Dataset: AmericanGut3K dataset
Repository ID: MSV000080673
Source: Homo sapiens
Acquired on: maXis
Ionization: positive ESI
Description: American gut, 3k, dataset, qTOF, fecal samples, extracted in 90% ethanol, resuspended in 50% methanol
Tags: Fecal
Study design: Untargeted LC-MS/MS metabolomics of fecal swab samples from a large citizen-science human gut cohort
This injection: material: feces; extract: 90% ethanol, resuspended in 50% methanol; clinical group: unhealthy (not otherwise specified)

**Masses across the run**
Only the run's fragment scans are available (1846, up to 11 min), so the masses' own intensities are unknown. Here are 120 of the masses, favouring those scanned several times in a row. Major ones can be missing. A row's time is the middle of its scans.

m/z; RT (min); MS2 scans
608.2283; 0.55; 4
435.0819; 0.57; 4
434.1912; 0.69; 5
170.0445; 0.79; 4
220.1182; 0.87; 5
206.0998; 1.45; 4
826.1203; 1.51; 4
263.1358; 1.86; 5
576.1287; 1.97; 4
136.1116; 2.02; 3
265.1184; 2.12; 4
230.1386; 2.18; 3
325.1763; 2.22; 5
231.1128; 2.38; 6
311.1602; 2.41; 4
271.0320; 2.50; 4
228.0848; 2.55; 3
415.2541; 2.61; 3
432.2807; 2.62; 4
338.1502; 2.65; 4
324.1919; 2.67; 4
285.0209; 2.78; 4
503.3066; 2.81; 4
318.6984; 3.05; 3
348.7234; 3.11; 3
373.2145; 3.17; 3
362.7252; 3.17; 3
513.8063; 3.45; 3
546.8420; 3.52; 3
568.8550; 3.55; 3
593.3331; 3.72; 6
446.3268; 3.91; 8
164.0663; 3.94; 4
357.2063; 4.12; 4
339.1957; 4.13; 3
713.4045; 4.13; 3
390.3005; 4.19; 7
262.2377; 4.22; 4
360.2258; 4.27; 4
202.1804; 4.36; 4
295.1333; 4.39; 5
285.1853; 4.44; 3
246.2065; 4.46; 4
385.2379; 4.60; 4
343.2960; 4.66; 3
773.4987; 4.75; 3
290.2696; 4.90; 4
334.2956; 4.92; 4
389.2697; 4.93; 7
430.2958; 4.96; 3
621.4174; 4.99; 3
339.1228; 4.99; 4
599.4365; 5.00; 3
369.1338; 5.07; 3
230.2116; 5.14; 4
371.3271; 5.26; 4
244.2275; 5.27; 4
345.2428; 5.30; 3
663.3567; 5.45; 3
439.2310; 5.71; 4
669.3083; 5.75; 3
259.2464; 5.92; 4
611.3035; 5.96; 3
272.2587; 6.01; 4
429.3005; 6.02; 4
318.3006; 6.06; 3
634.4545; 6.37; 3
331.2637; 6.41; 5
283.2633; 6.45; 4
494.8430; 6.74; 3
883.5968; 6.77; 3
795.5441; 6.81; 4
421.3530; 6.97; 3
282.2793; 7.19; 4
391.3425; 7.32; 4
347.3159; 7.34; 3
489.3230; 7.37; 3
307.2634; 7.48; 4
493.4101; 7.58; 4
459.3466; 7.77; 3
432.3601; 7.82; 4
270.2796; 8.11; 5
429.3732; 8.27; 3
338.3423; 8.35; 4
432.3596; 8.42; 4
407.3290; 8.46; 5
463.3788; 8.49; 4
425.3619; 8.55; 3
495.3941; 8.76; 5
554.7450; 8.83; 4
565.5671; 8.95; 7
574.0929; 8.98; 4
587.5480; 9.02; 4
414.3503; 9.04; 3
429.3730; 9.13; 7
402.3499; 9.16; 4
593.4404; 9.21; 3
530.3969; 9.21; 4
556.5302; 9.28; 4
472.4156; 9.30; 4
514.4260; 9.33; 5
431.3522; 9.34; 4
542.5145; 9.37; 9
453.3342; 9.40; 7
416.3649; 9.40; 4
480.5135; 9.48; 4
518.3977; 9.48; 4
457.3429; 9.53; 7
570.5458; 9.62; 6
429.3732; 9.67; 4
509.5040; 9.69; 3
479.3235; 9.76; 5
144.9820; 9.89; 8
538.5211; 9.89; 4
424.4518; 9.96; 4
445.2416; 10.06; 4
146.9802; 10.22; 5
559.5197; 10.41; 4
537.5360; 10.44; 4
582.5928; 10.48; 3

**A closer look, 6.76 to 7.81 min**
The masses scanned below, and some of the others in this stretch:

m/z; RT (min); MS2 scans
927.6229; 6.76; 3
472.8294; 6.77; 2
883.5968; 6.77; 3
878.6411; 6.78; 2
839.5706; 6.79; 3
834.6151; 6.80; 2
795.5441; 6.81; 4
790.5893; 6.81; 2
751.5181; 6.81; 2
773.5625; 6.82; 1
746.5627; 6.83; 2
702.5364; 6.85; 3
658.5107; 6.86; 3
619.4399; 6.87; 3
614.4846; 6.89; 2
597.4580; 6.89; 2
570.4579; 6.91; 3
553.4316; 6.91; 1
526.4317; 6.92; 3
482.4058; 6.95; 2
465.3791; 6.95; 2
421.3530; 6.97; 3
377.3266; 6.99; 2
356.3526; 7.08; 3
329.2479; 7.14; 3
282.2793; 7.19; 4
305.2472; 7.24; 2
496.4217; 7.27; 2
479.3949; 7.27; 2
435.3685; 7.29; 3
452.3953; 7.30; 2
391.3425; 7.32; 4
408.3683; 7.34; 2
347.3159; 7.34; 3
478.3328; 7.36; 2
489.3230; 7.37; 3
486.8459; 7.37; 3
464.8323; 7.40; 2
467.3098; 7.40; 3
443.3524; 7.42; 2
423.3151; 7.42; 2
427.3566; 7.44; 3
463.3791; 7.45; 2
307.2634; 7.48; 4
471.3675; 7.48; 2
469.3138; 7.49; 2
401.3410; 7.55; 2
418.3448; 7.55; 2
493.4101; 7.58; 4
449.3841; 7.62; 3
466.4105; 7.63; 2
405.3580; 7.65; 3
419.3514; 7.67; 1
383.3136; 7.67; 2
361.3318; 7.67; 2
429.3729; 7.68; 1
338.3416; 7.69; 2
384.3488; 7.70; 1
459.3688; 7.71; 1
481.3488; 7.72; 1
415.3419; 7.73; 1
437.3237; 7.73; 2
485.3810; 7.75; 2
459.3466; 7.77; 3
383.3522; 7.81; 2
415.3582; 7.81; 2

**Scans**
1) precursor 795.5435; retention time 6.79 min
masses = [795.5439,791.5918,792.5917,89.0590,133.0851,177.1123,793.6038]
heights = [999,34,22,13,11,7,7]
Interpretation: Composition C39H80NaO14+; not identified further. Another ion of the same compound would help confirm this.

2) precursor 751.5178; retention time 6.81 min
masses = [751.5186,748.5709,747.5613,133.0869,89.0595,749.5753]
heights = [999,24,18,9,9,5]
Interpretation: Tentative composition C37H76NaO13+. Another ion of the same compound would help confirm this.

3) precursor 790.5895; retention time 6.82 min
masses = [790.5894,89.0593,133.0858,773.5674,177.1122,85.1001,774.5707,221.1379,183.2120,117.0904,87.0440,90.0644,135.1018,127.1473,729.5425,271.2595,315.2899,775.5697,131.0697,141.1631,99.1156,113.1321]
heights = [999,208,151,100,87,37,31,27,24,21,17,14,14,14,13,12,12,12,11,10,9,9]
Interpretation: C39H84NO14+; most likely C39H80O14 as [M+NH4]+. No structure assigned. Estimated probability 0.90.
Structure candidates for C39H80O14 [M+NH4]+, most likely first: CCCCCCCCCCCCCOCCOCCOCCOCCOCCOCCOCCOCCOCCOCCOCCOCCOCCO, p=0.37; CC(C)CCCCCCCCCCOCCOCCOCCOCCOCCOCCOCCOCCOCCOCCOCCOCCOCCO, p=0.06; something else, p=0.57
Peak formulas, by exact mass: 790.5894: C39H84NO14+ (precursor); 315.2899: C19H39O3+; 221.1379: C10H21O5+; 177.1122: C8H17O4+; 141.1631: C10H21+; 135.1018: C6H15O3+; 133.0858: C6H13O3+; 131.0697: C6H11O3+; 127.1473: C9H19+; 117.0904: C6H13O2+; 113.1321: C8H17+; 89.0593: C4H9O2+; 87.0440: C4H7O2+

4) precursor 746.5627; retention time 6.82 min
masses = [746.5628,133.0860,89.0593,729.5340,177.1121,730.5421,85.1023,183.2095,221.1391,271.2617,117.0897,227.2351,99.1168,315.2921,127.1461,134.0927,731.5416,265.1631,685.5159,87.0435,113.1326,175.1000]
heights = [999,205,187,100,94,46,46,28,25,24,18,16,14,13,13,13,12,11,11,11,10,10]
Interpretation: C37H80NO13+; most likely C37H76O13 as [M+NH4]+. No structure assigned. Estimated probability 0.96.
Structure candidates for C37H76O13 [M+NH4]+, most likely first: CCCCCCCCCCCCCOCCOCCOCCOCCOCCOCCOCCOCCOCCOCCOCCOCCO, p=0.34; CC(C)CCCCCCCCCCOCCOCCOCCOCCOCCOCCOCCOCCOCCOCCOCCOCCO, p=0.06; something else, p=0.60
Peak formulas, by exact mass: 746.5628: C37H80NO13+ (precursor); 729.5340: C37H77O13+ loss of NH3; 221.1391: C10H21O5+; 177.1121: C8H17O4+; 133.0860: C6H13O3+; 113.1326: C8H17+; 99.1168: C7H15+; 89.0593: C4H9O2+; 87.0435: C4H7O2+

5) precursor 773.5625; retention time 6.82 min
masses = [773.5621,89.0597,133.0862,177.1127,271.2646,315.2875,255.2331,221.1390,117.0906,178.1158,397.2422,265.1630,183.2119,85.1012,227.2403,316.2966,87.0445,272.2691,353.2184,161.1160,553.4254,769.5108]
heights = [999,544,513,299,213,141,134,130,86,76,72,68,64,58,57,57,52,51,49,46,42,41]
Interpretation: Elutes with scan 3, and together they fit one molecule, C39H80O14, as [M+NH4]+ there and [M+H]+ here. The ion is then C39H81O14+.
Structure candidates for C39H80O14 [M+H]+, most likely first: CCCCCCCCCCCCCOCCOCCOCCOCCOCCOCCOCCOCCOCCOCCOCCOCCOCCO, p=0.38; something else, p=0.62
Peak formulas, by exact mass: 773.5621: C39H81O14+ (precursor); 397.2422: C18H37O9+; 221.1390: C10H21O5+; 177.1127: C8H17O4+; 133.0862: C6H13O3+; 117.0906: C6H13O2+; 89.0597: C4H9O2+; 87.0445: C4H7O2+; 85.1012: C6H13+

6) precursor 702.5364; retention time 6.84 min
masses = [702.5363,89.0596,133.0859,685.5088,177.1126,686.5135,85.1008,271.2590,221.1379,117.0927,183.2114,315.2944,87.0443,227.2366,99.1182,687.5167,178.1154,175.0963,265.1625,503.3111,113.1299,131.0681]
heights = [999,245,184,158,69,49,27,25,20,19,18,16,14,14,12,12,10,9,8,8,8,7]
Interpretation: Tentatively CCCCCCCCCCCCCOCCOCCOCCOCCOCCOCCOCCOCCOCCOCCOCCO or a related isomer (C35H72O12, [M+NH4]+). Estimated probability 0.52. Class: Organooxygen compounds.
Structure candidates for C35H72O12 [M+NH4]+, most likely first: CCCCCCCCCCCCCOCCOCCOCCOCCOCCOCCOCCOCCOCCOCCOCCO, p=0.41; CC(C)CCCCCCCCCCOCCOCCOCCOCCOCCOCCOCCOCCOCCOCCOCCO, p=0.07; something else, p=0.52
Peak formulas, by exact mass: 702.5363: C35H76NO12+ (precursor); 685.5088: C35H73O12+ loss of NH3; 227.2366: C15H31O+; 221.1379: C10H21O5+; 183.2114: C13H27+; 177.1126: C8H17O4+; 133.0859: C6H13O3+; 89.0596: C4H9O2+; 87.0443: C4H7O2+; 85.1008: C6H13+

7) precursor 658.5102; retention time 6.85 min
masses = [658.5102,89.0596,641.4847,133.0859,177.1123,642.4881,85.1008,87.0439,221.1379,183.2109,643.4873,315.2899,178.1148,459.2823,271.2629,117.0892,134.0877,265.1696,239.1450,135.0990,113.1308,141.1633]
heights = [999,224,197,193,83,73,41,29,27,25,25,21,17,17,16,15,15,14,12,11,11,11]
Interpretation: Tentatively C13-Alcohol-10-ethoxylate, CCCCCCCCCCCCCOCCOCCOCCOCCOCCOCCOCCOCCOCCOCCO or a related isomer (C33H68O11, [M+NH4]+). Estimated probability 0.52.
Structure candidates for C33H68O11 [M+NH4]+, most likely first: C13-Alcohol-10-ethoxylate, CCCCCCCCCCCCCOCCOCCOCCOCCOCCOCCOCCOCCOCCOCCO, p=0.40; CC(C)CCCCCCCCCCOCCOCCOCCOCCOCCOCCOCCOCCOCCOCCO, p=0.07; something else, p=0.53
Peak formulas, by exact mass: 658.5102: C33H72NO11+ (precursor); 641.4847: C33H69O11+ loss of NH3; 315.2899: C19H39O3+; 271.2629: C17H35O2+; 221.1379: C10H21O5+; 183.2109: C13H27+; 177.1123: C8H17O4+; 141.1633: C10H21+; 133.0859: C6H13O3+; 89.0596: C4H9O2+; 87.0439: C4H7O2+; 85.1008: C6H13+

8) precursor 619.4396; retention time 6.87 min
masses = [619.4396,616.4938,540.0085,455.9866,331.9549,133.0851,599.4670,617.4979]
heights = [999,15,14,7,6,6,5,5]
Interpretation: Composition C31H64NaO10+; not identified further. Another ion of the same compound would help confirm this.

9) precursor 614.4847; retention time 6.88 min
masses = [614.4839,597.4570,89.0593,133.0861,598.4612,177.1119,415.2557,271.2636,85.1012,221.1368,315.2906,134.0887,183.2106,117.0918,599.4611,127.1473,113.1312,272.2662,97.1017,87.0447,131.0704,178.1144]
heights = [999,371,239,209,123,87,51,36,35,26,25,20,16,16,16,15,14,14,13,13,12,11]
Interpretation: Tentatively CCCCCCCCCCCCCOCCOCCOCCOCCOCCOCCOCCOCCOCCO or a related isomer (C31H64O10, [M+NH4]+). Estimated probability 0.51.
Structure candidates for C31H64O10 [M+NH4]+, most likely first: CCCCCCCCCCCCCOCCOCCOCCOCCOCCOCCOCCOCCOCCO, p=0.37; CC(C)CCCCCCCCCCOCCOCCOCCOCCOCCOCCOCCOCCOCCO, p=0.06; CCCCCCCCCCC(C)COCCOCCOCCOCCOCCOCCOCCOCCOCCO, p=0.04; something else, p=0.53
Peak formulas, by exact mass: 614.4839: C31H68NO10+ (precursor); 597.4570: C31H65O10+ loss of NH3; 315.2906: C19H39O3+; 271.2636: C17H35O2+; 183.2106: C13H27+; 177.1119: C8H17O4+; 133.0861: C6H13O3+; 117.0918: C6H13O2+; 89.0593: C4H9O2+; 85.1012: C6H13+

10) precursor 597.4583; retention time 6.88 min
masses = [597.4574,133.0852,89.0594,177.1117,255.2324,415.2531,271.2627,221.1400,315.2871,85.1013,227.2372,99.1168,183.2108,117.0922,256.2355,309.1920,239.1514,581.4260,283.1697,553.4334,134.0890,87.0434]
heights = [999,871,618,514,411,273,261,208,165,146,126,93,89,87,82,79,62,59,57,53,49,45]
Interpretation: Appears at about the same time as scan 9, and together they fit one molecule, C31H64O10, as [M+NH4]+ there and [M+H]+ here. So this ion is probably C31H65O10+.
Structure candidates for C31H64O10 [M+H]+, most likely first: CCCCCCCCCCCCCOCCOCCOCCOCCOCCOCCOCCOCCOCCO, p=0.32; CC(C)CCCCCCCCCCOCCOCCOCCOCCOCCOCCOCCOCCOCCO, p=0.05; CCCCCCCCCCC(C)COCCOCCOCCOCCOCCOCCOCCOCCOCCO, p=0.04; something else, p=0.59
Peak formulas, by exact mass: 597.4574: C31H65O10+ (precursor); 581.4260: C30H61O10+ loss of CH4; 415.2531: C18H39O10+ loss of C13H26; 283.1697: C19H23O2+; 271.2627: C17H35O2+; 255.2324: C16H31O2+; 227.2372: C15H31O+; 183.2108: C13H27+; 177.1117: C8H17O4+; 133.0852: C6H13O3+; 99.1168: C7H15+; 89.0594: C4H9O2+; 87.0434: C4H7O2+; 85.1013: C6H13+

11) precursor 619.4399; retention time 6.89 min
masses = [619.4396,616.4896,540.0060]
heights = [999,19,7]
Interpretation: Elutes with scan 9, and the two masses fit one molecule, C31H64O10, as [M+NH4]+ there and [M+Na]+ here. So this ion is probably C31H64NaO10+.

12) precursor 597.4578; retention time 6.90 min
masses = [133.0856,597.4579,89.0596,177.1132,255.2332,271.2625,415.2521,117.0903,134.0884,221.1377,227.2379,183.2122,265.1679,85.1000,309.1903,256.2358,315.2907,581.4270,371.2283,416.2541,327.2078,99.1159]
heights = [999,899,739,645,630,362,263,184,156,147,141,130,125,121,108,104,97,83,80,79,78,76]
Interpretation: Comes out with scan 9, and together they fit one molecule, C31H64O10, as [M+NH4]+ there and [M+H]+ here. That would make the ion C31H65O10+.
Structure candidates for C31H64O10 [M+H]+, most likely first: CCCCCCCCCCCCCOCCOCCOCCOCCOCCOCCOCCOCCOCCO, p=0.32; CC(C)CCCCCCCCCCOCCOCCOCCOCCOCCOCCOCCOCCOCCO, p=0.05; CCCCCCCCCCC(C)COCCOCCOCCOCCOCCOCCOCCOCCOCCO, p=0.04; something else, p=0.59
Peak formulas, by exact mass: 597.4579: C31H65O10+ (precursor); 581.4270: C30H61O10+ loss of CH4; 415.2521: C18H39O10+ loss of C13H26; 371.2283: C16H35O9+; 309.1903: C14H29O7+; 271.2625: C17H35O2+; 221.1377: C10H21O5+; 133.0856: C6H13O3+; 117.0903: C6H13O2+; 99.1159: C7H15+; 89.0596: C4H9O2+

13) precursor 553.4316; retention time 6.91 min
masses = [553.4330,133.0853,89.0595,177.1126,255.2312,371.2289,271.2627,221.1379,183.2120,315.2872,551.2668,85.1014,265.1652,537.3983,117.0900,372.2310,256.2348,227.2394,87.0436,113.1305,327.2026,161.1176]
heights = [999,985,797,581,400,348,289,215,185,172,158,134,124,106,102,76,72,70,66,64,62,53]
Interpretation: C29H61O9+; most likely C29H60O9 as [M+H]+. No structure assigned. Estimated probability 0.93.
Structure candidates for C29H60O9 [M+H]+, most likely first: CCCCCCCCCCCCCOCCOCCOCCOCCOCCOCCOCCOCCO, p=0.23; something else, p=0.77
Peak formulas, by exact mass: 553.4330: C29H61O9+ (precursor); 537.3983: C28H57O9+ loss of CH4; 371.2289: C16H35O9+ loss of C13H26; 327.2026: C14H31O8+; 271.2627: C17H35O2+; 265.1652: C12H25O6+; 255.2312: C16H31O2+; 221.1379: C10H21O5+; 177.1126: C8H17O4+; 161.1176: C8H17O3+; 133.0853: C6H13O3+; 117.0900: C6H13O2+; 89.0595: C4H9O2+; 87.0436: C4H7O2+; 85.1014: C6H13+

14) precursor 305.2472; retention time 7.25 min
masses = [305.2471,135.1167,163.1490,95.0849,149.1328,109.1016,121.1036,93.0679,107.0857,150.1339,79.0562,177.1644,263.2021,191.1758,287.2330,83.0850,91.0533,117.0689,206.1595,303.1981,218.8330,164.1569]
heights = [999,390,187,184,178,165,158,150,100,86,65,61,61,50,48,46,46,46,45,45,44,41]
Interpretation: Composition C20H33O2+; not identified further. Estimated probability 1.00.
Peak formulas, by exact mass: 305.2471: C20H33O2+ (precursor); 177.1644: C13H21+ loss of C7H12O2; 163.1490: C12H19+ loss of C8H14O2; 149.1328: C11H17+ loss of C9H16O2; 135.1167: C10H15+ loss of C10H18O2; 117.0689: C9H9+ loss of C11H24O2; 109.1016: C8H13+ loss of C12H20O2; 107.0857: C8H11+ loss of C12H22O2; 95.0849: C7H11+; 91.0533: C7H7+; 83.0850: C6H11+

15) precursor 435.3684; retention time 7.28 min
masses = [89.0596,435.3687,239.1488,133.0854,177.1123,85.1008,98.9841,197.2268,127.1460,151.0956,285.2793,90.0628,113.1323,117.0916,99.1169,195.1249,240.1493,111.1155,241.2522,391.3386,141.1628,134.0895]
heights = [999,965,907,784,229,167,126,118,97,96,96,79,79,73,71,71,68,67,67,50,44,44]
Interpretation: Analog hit: Laureth-5 | CCCCCCCCCCCCOCCOCCOCCOCCOCCO | [M+H]+ | delta +28.0313 | +C2H4. Formula C24H50O6, [M+H]+. Suggests C2H4 more (chain two carbons longer, or two methyls). The link is tentative.
Peak formulas, by exact mass: 435.3687: C24H51O6+ (precursor); 239.1488: C10H23O6+ loss of C14H28; 197.2268: C14H29+; 151.0956: C6H15O4+; 141.1628: C10H21+; 117.0916: C6H13O2+; 113.1323: C8H17+; 99.1169: C7H15+; 85.1008: C6H13+

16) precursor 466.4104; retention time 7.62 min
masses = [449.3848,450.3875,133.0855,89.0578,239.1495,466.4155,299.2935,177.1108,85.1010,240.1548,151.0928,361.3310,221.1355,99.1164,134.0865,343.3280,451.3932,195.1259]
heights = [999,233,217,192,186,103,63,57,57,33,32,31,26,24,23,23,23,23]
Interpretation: Tentatively CCCCCCCCCCCCCCCOCCOCCOCCOCCOCCO or a related isomer (C25H52O6, [M+NH4]+). Estimated probability 0.57.
Peak formulas, by exact mass: 466.4155: C25H56NO6+ (precursor); 449.3848: C25H53O6+ loss of NH3; 239.1495: C10H23O6+; 85.1010: C6H13+

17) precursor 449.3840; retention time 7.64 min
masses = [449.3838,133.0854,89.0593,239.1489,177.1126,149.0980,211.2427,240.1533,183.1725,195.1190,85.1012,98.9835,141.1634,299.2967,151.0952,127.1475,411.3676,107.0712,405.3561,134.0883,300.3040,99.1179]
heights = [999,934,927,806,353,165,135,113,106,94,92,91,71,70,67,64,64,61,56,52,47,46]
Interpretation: Comes out with scan 16, and together they fit one molecule, C25H52O6, as [M+NH4]+ there and [M+H]+ here. So this ion is probably C25H53O6+.
Peak formulas, by exact mass: 449.3838: C25H53O6+ (precursor); 405.3561: C23H49O5+ loss of C2H4O; 239.1489: C10H23O6+; 211.2427: C15H31+; 141.1634: C10H21+; 127.1475: C9H19+; 107.0712: C4H11O3+; 85.1012: C6H13+

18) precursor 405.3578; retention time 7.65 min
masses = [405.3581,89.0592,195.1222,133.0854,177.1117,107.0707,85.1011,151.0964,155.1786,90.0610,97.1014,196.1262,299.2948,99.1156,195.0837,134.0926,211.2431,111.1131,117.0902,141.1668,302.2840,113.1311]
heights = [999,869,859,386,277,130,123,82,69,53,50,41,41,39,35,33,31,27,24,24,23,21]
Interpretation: Composition C23H49O5+; not identified further. Estimated probability 1.00. Class: Organooxygen compounds.
Peak formulas, by exact mass: 405.3581: C23H49O5+ (precursor); 299.2948: C19H39O2+ loss of C4H10O3; 195.1222: C8H19O5+; 155.1786: C11H23+; 151.0964: C6H15O4+; 107.0707: C4H11O3+; 97.1014: C7H13+; 85.1011: C6H13+

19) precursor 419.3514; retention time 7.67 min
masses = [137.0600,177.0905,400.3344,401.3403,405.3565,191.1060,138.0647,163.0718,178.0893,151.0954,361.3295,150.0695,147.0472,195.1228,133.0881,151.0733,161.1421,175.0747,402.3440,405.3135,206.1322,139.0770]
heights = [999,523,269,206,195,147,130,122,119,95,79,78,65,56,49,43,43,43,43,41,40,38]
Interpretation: C27H47O3+; most likely C27H46O3 as [M+H]+. No structure assigned. This scan alone may not settle the call. Estimated probability 0.75.
Structure candidates for C27H46O3 [M+H]+, most likely first: Cc1cc(O)cc2c1OC(C)(CCCC(C)CCCC(C)CCCC(C)CO)CC2, p=0.16; something else, p=0.84
Peak formulas, by exact mass: 401.3403: C27H45O2+ loss of H2O; 400.3344: C27H44O2+•; 191.1060: C12H15O2+; 177.0905: C11H13O2+; 175.0747: C11H11O2+; 137.0600: C8H9O2+

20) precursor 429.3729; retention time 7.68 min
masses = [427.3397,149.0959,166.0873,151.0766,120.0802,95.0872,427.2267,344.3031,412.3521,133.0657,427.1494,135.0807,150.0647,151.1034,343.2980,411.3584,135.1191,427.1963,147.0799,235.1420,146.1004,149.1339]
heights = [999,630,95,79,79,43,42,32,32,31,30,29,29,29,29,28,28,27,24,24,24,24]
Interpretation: Tentative composition C29H49O2+.

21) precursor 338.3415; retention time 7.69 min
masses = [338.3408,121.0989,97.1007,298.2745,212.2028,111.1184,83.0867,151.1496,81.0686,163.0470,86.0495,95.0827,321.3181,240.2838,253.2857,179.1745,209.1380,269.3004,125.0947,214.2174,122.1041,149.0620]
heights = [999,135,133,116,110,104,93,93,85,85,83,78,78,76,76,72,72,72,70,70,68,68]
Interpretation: Tentative composition C22H44NO+.

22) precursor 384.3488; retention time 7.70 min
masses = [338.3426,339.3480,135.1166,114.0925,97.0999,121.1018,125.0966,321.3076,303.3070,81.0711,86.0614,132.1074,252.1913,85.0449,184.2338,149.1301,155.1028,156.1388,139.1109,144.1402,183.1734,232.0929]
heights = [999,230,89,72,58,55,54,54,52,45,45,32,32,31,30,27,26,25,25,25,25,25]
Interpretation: C23H46NO3+; most likely C23H45NO3 as [M+H]+. No structure assigned. This scan alone may not settle the call. Estimated probability 0.77.
Structure candidates for C23H45NO3 [M+H]+, most likely first: 2-amino-8-oxotricosanoic acid, CCCCCCCCCCCCCCCC(=O)CCCCCC(N)C(=O)O, p=0.12; something else, p=0.88
Peak formulas, by exact mass: 338.3426: C22H44NO+ loss of CH2O2; 135.1166: C10H15+; 125.0966: C8H13O+; 121.1018: C9H13+

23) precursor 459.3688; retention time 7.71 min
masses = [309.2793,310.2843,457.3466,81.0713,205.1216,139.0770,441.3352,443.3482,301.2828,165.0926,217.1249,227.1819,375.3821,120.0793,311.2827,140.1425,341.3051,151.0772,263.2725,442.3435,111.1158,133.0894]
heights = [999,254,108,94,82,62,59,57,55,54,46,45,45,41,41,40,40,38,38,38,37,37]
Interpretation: C26H51O6+; most likely C26H50O6 as [M+H]+. No structure assigned. Estimated probability 0.75.
Peak formulas, by exact mass: 309.2793: C20H37O2+ loss of C6H14O4; 205.1216: C13H17O2+

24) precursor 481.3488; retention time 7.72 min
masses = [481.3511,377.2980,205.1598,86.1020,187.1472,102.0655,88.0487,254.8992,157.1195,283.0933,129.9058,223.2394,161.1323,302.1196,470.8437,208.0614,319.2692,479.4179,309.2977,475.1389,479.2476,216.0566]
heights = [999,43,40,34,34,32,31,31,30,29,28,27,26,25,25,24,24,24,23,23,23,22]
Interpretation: Tentative composition C26H50NaO6+. Another ion of the same compound would help confirm this.

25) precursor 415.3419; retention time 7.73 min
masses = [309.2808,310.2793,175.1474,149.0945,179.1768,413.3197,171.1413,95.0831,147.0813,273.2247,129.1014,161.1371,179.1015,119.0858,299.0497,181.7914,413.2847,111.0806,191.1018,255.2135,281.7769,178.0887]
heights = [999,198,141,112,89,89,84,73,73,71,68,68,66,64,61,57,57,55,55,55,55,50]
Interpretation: Tentative composition C24H47O5+.

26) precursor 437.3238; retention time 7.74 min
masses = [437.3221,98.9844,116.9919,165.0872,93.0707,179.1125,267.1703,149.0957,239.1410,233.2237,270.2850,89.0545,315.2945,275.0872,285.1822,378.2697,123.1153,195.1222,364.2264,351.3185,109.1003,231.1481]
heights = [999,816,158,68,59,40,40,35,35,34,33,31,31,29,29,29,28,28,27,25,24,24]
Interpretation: Tentative composition C24H46NaO5+. Another ion of the same compound would help confirm this. Estimated probability 0.68.
Peak formulas, by exact mass: 437.3221: C24H46NaO5+ (precursor); 149.0957: C10H13O+; 93.0707: C7H9+

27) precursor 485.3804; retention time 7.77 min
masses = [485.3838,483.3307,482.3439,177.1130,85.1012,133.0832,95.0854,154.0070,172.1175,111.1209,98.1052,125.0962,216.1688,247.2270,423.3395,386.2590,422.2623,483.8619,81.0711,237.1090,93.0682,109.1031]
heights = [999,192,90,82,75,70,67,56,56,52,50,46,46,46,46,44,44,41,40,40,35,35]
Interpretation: By mass alone: 125.0962 C8H13O+, 95.0854 C7H11+, 85.1012 C6H13+. Formula: undetermined. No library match.

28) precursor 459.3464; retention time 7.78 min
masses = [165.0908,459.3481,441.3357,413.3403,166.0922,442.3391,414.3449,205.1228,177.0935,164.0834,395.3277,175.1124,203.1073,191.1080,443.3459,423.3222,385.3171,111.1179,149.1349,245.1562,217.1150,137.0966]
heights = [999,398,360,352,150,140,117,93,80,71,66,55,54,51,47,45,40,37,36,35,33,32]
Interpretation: Composition C29H47O4+; not identified further. This scan alone may not settle the call. Estimated probability 0.94.
Peak formulas, by exact mass: 441.3357: C29H45O3+ loss of H2O; 413.3403: C28H45O2+ loss of CH2O2; 205.1228: C13H17O2+; 203.1073: C13H15O2+; 175.1124: C12H15O+; 165.0908: C10H13O2+

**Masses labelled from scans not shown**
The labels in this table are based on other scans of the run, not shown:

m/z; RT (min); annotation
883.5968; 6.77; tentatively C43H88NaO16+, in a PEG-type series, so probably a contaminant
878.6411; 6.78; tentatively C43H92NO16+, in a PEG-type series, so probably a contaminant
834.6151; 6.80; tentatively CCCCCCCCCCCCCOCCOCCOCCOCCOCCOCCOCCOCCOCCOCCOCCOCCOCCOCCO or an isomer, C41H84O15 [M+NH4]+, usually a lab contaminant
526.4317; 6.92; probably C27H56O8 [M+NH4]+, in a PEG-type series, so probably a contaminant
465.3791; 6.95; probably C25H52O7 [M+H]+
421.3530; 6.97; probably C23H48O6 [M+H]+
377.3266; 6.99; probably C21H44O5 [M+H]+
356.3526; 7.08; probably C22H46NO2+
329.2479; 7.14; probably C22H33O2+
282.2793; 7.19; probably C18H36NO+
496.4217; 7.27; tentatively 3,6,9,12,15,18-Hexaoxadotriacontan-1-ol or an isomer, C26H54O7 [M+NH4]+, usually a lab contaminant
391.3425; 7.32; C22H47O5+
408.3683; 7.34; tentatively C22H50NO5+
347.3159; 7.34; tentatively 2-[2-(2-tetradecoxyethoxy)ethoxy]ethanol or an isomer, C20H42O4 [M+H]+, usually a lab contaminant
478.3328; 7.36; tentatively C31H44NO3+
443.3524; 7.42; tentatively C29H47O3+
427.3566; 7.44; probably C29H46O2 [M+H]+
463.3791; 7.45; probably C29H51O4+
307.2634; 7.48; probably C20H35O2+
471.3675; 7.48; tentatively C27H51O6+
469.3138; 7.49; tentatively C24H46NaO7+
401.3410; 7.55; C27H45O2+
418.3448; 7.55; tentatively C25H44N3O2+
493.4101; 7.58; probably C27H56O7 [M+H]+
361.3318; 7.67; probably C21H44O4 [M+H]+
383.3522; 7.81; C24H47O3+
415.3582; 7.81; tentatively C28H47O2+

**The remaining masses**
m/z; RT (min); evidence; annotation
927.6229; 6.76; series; probably an ethoxylated polymer, one of a series with steps of C2H4O
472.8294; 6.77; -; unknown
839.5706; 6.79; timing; probably [M+Na]+ of the molecule that gives 834.6151 (C41H84O15), usually a lab contaminant
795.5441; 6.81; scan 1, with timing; probably [M+Na]+ of the molecule that gives 773.5625 (C39H80O14)
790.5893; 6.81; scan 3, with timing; probably [M+NH4]+ of the molecule that gives 773.5625 (C39H80O14)
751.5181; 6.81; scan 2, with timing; probably [M+Na]+ of the molecule that gives 746.5627 (C37H76O13), in a PEG-type series, so probably a contaminant
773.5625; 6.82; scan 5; probably C39H80O14 [M+H]+
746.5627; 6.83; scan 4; probably C37H76O13 [M+NH4]+, in a PEG-type series, so probably a contaminant
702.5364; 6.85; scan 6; tentatively CCCCCCCCCCCCCOCCOCCOCCOCCOCCOCCOCCOCCOCCOCCOCCO or an isomer, C35H72O12 [M+NH4]+, usually a lab contaminant
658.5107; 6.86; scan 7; tentatively C13-Alcohol-10-ethoxylate or an isomer, C33H68O11 [M+NH4]+, usually a lab contaminant
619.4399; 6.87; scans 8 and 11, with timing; probably [M+Na]+ of the molecule that gives 614.4846 (tentatively CCCCCCCCCCCCCOCCOCCOCCOCCOCCOCCOCCOCCOCCO or an isomer), usually a lab contaminant
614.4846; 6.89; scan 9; tentatively CCCCCCCCCCCCCOCCOCCOCCOCCOCCOCCOCCOCCOCCO or an isomer, C31H64O10 [M+NH4]+, usually a lab contaminant
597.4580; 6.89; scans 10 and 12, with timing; probably [M+H]+ of the molecule that gives 614.4846 (tentatively CCCCCCCCCCCCCOCCOCCOCCOCCOCCOCCOCCOCCOCCO or an isomer), usually a lab contaminant
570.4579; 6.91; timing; probably [M+NH4]+ of the molecule that gives 553.4316 (C29H60O9)
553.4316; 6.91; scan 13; probably C29H60O9 [M+H]+
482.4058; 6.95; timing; probably [M+NH4]+ of the molecule that gives 465.3791 (C25H52O7)
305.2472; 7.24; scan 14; C20H33O2+
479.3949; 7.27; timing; probably [M+H]+ of the molecule that gives 496.4217 (tentatively 3,6,9,12,15,18-Hexaoxadotriacontan-1-ol or an isomer), usually a lab contaminant
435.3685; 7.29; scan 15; probably C24H50O6 [M+H]+
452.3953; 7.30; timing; probably [M+NH4]+ of the molecule that gives 435.3685 (C24H50O6)
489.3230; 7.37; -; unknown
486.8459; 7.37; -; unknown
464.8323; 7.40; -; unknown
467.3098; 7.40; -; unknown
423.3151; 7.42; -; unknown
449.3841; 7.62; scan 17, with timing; probably [M+H]+ of the molecule that gives 466.4105 (tentatively CCCCCCCCCCCCCCCOCCOCCOCCOCCOCCO or an isomer), usually a lab contaminant
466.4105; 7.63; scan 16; tentatively CCCCCCCCCCCCCCCOCCOCCOCCOCCOCCO or an isomer, C25H52O6 [M+NH4]+, usually a lab contaminant
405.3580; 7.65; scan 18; C23H49O5+
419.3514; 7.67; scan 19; probably C27H46O3 [M+H]+
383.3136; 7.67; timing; probably [M+Na]+ of the molecule that gives 361.3318 (C21H44O4)
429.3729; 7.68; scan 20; tentatively C29H49O2+
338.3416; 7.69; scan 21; tentatively C22H44NO+
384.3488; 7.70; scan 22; probably C23H45NO3 [M+H]+
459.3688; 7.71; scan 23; probably C26H50O6 [M+H]+
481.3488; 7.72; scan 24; tentatively C26H50NaO6+
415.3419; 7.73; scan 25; tentatively C24H47O5+
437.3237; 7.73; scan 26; tentatively C24H46NaO5+
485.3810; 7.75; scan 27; unknown
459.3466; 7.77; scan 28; probably C29H47O4+

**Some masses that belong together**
- At 6.80 min, 2 masses probably come from one molecule, tentatively CCCCCCCCCCCCCOCCOCCOCCOCCOCCOCCOCCOCCOCCOCCOCCOCCOCCOCCO or an isomer (C41H84O15), usually a lab contaminant: 834.6151 [M+NH4]+ and 839.5706 [M+Na]+.
- At 6.82 min, 3 masses probably come from one molecule, C39H80O14: 773.5625 [M+H]+, 795.5441 [M+Na]+ and 790.5893 [M+NH4]+.
- At 6.83 min, 2 masses probably come from one molecule, C37H76O13, in a PEG-type series, so probably a contaminant: 746.5627 [M+NH4]+ and 751.5181 [M+Na]+.
- At 6.89 min, 3 masses probably come from one molecule, tentatively CCCCCCCCCCCCCOCCOCCOCCOCCOCCOCCOCCOCCOCCO or an isomer (C31H64O10), usually a lab contaminant: 614.4846 [M+NH4]+, 597.4580 [M+H]+ and 619.4399 [M+Na]+.
- At 6.91 min, 2 masses probably come from one molecule, C29H60O9: 553.4316 [M+H]+ and 570.4579 [M+NH4]+.
- At 6.95 min, 2 masses probably come from one molecule, C25H52O7: 465.3791 [M+H]+ and 482.4058 [M+NH4]+.
- At 7.27 min, 2 masses probably come from one molecule, tentatively 3,6,9,12,15,18-Hexaoxadotriacontan-1-ol or an isomer (C26H54O7), usually a lab contaminant: 496.4217 [M+NH4]+ and 479.3949 [M+H]+.
- At 7.29 min, 2 masses probably come from one molecule, C24H50O6: 435.3685 [M+H]+ and 452.3953 [M+NH4]+.
- At 7.63 min, 2 masses probably come from one molecule, tentatively CCCCCCCCCCCCCCCOCCOCCOCCOCCOCCO or an isomer (C25H52O6), usually a lab contaminant: 466.4105 [M+NH4]+ and 449.3841 [M+H]+.
- At 7.67 min, 2 masses probably come from one molecule, C21H44O4: 361.3318 [M+H]+ and 383.3136 [M+Na]+.